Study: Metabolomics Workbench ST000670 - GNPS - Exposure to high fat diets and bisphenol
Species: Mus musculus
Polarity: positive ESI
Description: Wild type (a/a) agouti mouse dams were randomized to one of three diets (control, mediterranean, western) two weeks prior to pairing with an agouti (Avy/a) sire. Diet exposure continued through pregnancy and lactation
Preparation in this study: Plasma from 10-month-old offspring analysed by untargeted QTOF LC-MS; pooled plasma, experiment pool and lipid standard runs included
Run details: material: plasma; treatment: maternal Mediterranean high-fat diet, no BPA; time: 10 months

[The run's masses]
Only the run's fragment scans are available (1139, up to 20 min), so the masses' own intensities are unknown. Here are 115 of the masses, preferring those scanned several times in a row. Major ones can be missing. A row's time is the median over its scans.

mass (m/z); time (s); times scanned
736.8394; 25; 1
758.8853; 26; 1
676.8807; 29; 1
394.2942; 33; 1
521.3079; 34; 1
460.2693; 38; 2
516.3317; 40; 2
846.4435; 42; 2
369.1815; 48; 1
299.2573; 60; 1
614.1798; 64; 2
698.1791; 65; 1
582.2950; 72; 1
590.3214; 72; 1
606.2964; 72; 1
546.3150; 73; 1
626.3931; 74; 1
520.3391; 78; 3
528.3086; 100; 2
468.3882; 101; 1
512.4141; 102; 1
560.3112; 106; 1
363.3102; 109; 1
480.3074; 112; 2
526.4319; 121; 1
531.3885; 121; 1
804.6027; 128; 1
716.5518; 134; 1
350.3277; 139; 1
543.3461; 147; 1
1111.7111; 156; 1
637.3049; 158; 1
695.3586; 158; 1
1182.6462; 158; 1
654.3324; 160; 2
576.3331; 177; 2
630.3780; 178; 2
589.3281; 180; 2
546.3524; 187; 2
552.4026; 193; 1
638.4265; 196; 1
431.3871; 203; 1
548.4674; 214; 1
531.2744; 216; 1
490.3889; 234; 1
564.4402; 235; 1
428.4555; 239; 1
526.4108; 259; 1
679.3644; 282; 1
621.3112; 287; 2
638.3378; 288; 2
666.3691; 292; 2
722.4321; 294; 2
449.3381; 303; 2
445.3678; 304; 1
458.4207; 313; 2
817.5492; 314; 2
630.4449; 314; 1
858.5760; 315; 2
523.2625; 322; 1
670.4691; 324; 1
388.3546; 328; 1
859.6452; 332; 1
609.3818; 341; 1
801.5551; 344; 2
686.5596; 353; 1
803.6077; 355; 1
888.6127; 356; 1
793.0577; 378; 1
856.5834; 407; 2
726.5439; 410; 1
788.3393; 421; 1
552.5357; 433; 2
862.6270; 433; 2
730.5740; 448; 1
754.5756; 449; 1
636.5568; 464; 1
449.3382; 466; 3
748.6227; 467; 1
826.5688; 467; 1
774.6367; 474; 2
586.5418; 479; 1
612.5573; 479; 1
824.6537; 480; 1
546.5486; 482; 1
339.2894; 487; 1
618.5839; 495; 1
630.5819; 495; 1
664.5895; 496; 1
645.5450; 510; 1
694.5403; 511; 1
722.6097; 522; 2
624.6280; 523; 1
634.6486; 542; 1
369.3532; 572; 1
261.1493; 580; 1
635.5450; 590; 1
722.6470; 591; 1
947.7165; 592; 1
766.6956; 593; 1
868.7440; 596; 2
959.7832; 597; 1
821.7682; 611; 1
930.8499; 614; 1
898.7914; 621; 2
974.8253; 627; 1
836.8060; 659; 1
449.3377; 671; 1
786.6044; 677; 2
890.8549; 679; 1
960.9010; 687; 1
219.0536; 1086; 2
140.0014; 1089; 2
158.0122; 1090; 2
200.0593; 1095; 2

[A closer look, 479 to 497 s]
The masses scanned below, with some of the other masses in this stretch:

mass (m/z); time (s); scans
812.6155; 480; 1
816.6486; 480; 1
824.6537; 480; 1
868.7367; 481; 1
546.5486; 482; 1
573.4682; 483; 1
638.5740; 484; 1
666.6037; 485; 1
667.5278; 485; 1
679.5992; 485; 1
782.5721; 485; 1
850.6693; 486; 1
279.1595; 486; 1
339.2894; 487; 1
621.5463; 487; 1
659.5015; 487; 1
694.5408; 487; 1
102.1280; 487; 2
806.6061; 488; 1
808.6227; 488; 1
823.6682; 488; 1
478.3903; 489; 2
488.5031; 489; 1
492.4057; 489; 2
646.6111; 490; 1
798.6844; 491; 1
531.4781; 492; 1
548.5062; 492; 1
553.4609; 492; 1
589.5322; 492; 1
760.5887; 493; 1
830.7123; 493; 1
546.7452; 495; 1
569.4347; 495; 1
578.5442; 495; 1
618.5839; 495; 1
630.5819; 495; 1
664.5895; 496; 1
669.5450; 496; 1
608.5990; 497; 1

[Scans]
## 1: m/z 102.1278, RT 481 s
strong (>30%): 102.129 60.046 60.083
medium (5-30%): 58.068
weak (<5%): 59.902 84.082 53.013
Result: Best ion formula, uncertain: C6H16N+.

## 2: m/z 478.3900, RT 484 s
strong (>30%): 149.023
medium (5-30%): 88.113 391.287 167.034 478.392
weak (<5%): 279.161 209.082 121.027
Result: Best ion formula, uncertain: C29H52NO4+. This scan alone may not settle the call.
Peak formulas, by exact mass:
- 478.392 C29H52NO4+ precursor
- 391.287 C24H39O4+ loss of C5H13N
- 279.161 C16H23O4+
- 167.034 C8H7O4+
- 149.023 C8H5O3+
- 88.113 C5H14N+

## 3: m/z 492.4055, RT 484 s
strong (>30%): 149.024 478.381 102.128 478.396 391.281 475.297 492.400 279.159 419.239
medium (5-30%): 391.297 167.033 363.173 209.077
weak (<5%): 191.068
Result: Best ion formula, uncertain: C30H54NO4+. This spectrum alone may not be enough to confirm it.

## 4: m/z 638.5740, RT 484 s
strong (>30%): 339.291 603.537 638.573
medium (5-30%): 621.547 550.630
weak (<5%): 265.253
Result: DG 18:1_18:1, C39H72O5, [M+NH4]+; diacylglycerol by its class-specific fragments.
Peak formulas, by exact mass:
- 638.573 C39H76NO5+ precursor
- 621.547 C39H73O5+ loss of NH3
- 603.537 C39H71O4+ loss of H2O + NH3
- 339.291 C21H39O3+

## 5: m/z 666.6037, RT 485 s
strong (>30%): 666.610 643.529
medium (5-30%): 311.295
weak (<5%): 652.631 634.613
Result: Best ion formula, uncertain: C41H80NO5+.

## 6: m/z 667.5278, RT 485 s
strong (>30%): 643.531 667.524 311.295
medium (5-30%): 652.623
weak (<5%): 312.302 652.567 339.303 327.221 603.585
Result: Best ion formula, uncertain: C41H72NaO5+.
Peak formulas, by exact mass:
- 667.524 C41H72NaO5+ precursor
- 311.295 C20H39O2+

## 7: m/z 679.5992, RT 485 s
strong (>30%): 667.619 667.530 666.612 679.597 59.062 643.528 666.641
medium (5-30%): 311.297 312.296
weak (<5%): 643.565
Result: Reads as inorganic or metal-containing ion. This scan alone may not settle the call.

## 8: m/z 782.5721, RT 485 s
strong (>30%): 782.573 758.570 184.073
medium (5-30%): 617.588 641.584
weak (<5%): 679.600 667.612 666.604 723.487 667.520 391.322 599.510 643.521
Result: Best ion formula, uncertain: C44H81NO8P+.

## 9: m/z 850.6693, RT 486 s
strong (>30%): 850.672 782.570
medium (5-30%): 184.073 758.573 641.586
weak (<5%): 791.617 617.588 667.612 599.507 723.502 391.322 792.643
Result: Best ion formula, uncertain: C50H93NO7P+.

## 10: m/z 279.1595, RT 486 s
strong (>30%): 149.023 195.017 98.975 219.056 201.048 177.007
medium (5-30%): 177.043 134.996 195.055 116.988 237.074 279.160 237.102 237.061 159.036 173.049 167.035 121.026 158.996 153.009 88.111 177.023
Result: Likely formula C16H22O4 ([M+H]+, ion C16H23O4+). Much of the strong signal is not assigned to this ion.

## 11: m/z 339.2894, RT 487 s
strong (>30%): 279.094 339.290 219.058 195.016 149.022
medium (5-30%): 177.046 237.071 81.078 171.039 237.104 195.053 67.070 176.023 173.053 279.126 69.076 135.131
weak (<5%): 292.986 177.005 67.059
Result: Ion formula C21H39O3+; adduct and structure open. This scan alone may not settle the call. Much of the strong signal is not assigned to this ion.

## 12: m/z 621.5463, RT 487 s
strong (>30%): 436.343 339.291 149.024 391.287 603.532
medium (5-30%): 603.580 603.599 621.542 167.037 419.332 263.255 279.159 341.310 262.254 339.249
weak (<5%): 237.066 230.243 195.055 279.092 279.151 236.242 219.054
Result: Comes out with scan 4, and together they fit one molecule, C39H72O5, as [M+NH4]+ there and [M+H]+ here. The ion is then C39H73O5+.

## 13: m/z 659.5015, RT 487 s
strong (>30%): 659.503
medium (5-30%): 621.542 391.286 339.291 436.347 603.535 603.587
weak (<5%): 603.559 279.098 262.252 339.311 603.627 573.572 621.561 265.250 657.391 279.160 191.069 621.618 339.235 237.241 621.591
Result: Elutes with scan 4, and together they fit one molecule, C39H72O5, as [M+NH4]+ there and [M+K]+ here. That would make the ion C39H72KO5+.
Peak formulas, by exact mass:
- 659.503 C39H72KO5+ precursor
- 603.535 C39H71O4+ loss of HKO
- 391.286 C24H39O4+
- 339.291 C21H39O3+
- 279.160 C16H23O4+
- 279.098 C13H20KO4+
- 265.250 C18H33O+
- 191.069 C11H11O3+

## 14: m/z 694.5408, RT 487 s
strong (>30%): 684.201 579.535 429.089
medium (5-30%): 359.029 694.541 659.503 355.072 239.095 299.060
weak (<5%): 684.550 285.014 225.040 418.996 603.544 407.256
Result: Ion formula C37H77NO8P+; adduct and structure open. Much of the strong signal is not assigned to this ion.

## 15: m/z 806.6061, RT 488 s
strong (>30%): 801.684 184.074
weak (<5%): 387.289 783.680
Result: Best ion formula, uncertain: C45H86NNaO7P+. Another ion of the same compound would help confirm this. Much of the strong signal is not assigned to this ion.

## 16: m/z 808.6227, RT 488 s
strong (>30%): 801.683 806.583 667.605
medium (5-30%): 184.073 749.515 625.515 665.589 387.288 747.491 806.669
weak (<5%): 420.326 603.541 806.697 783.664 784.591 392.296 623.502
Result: Ion formula C47H87NO7P+; adduct and structure open. This scan alone may not settle the call.

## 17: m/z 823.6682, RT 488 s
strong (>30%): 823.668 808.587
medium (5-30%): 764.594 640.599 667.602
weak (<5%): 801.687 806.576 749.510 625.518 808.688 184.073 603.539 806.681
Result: Ion formula C46H93N2NaO6P+; adduct and structure open. This scan alone may not settle the call.

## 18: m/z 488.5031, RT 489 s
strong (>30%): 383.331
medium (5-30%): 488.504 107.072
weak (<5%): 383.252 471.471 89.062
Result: Best ion formula, uncertain: C30H66NO3+. This scan alone may not settle the call. Much of the strong signal is not assigned to this ion.

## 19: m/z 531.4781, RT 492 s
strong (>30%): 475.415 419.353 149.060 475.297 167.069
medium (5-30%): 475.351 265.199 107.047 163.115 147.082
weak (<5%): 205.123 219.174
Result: [M+H]+ of C35H62O3; probably Irganox 1076, CCCCCCCCCCCCCCCCCCOC(=O)CCc1cc(C(C)(C)C)c(O)c(C(C)(C)C)c1 or a near isomer.
Peak formulas, by exact mass:
- 475.415 C31H55O3+ loss of C4H8
- 419.353 C27H47O3+
- 205.123 C13H17O2+
- 167.069 C9H11O3+
- 149.060 C9H9O2+
- 147.082 C10H11O+

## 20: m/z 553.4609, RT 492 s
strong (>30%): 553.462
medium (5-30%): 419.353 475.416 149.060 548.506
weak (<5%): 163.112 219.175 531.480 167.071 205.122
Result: Comes out with scan 19, and together they fit one molecule, C35H62O3, as [M+H]+ there and [M+Na]+ here. [M+Na]+ of C35H62O3; probably Irganox 1076, CCCCCCCCCCCCCCCCCCOC(=O)CCc1cc(C(C)(C)C)c(O)c(C(C)(C)C)c1 or a near isomer. Class: Fatty Acyls. Another ion of the same compound would help confirm this.
Peak formulas, by exact mass:
- 553.462 C35H62NaO3+ precursor
- 219.175 C15H23O+
- 167.071 C9H11O3+
- 163.112 C11H15O+
- 149.060 C9H9O2+

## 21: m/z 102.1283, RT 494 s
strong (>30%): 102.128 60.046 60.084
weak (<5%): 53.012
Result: Best ion formula, uncertain: C6H16N+.

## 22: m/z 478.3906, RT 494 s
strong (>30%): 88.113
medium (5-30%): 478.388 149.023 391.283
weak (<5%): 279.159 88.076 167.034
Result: Best ion formula, uncertain: C29H52NO4+.
Peak formulas, by exact mass:
- 478.388 C29H52NO4+ precursor
- 391.283 C24H39O4+ loss of C5H13N
- 279.159 C16H23O4+
- 149.023 C8H5O3+
- 88.113 C5H14N+

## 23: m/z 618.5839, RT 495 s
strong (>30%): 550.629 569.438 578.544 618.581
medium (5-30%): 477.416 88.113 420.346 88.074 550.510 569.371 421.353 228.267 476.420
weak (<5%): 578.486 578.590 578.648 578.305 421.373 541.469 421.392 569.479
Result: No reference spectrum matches. No confident formula. Fragments with one fitting formula: 88.113 C5H14N+, 88.074 C4H10NO+.

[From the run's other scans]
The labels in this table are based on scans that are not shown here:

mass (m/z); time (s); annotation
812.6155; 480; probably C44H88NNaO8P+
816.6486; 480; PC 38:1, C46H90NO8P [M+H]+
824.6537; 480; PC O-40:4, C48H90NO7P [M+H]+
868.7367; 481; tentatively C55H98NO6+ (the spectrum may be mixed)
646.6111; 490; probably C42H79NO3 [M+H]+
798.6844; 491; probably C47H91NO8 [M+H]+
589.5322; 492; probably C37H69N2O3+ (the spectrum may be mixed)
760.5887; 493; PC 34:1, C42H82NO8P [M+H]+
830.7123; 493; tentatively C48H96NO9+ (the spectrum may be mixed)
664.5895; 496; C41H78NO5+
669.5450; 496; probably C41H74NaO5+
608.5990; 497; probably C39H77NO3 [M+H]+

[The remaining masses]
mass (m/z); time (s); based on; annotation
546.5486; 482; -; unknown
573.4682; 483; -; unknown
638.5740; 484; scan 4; DG 18:1_18:1, C39H72O5 [M+NH4]+
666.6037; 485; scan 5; tentatively C41H80NO5+
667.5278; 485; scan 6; tentatively C41H72NaO5+
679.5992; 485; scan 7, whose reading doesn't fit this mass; unknown
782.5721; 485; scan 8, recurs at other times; tentatively C44H81NO8P+ (perhaps background, or a peak's tail)
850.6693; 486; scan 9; tentatively C50H93NO7P+
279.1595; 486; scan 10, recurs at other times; probably C16H22O4 [M+H]+ (the spectrum may be mixed) (perhaps background, or a peak's tail)
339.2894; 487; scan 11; probably C21H39O3+ (the spectrum may be mixed)
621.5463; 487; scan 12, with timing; probably [M+H]+ of the molecule that gives 638.5740 (DG 18:1_18:1)
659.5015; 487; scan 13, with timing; probably [M+K]+ of the molecule that gives 638.5740 (DG 18:1_18:1)
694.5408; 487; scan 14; probably C37H77NO8P+ (the spectrum may be mixed)
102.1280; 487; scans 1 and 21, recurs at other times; tentatively C6H16N+ (perhaps background, or a peak's tail)
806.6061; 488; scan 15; tentatively C45H86NNaO7P+ (the spectrum may be mixed)
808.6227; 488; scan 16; probably C47H87NO7P+
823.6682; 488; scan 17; probably C46H93N2NaO6P+
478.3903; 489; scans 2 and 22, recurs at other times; tentatively C29H52NO4+ (perhaps background, or a peak's tail)
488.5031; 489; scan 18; tentatively C30H66NO3+ (the spectrum may be mixed)
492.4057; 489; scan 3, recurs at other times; tentatively C30H54NO4+ (perhaps background, or a peak's tail)
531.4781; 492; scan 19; likely Irganox 1076 or an isomer, C35H62O3 [M+H]+, usually a lab contaminant
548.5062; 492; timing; probably [M+NH4]+ of the molecule that gives 531.4781 (likely Irganox 1076 or an isomer), usually a lab contaminant
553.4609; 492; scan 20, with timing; probably [M+Na]+ of the molecule that gives 531.4781 (likely Irganox 1076 or an isomer), usually a lab contaminant
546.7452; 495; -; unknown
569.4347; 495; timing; probably [M+K]+ of the molecule that gives 531.4781 (likely Irganox 1076 or an isomer), usually a lab contaminant
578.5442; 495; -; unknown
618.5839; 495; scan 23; unknown
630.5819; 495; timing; probably [M+Na]+ of the molecule that gives 608.5990 (C39H77NO3)

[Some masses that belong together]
- At 484 s, 3 masses probably come from one molecule, DG 18:1_18:1 (C39H72O5): 638.5740 [M+NH4]+, 621.5463 [M+H]+ and 659.5015 [M+K]+.
- At 492 s, 4 masses probably come from one molecule, likely Irganox 1076 or an isomer (C35H62O3), usually a lab contaminant: 531.4781 [M+H]+, 553.4609 [M+Na]+, 548.5062 [M+NH4]+ and 569.4347 [M+K]+.
- At 497 s, 2 masses probably come from one molecule, C39H77NO3: 608.5990 [M+H]+ and 630.5819 [M+Na]+.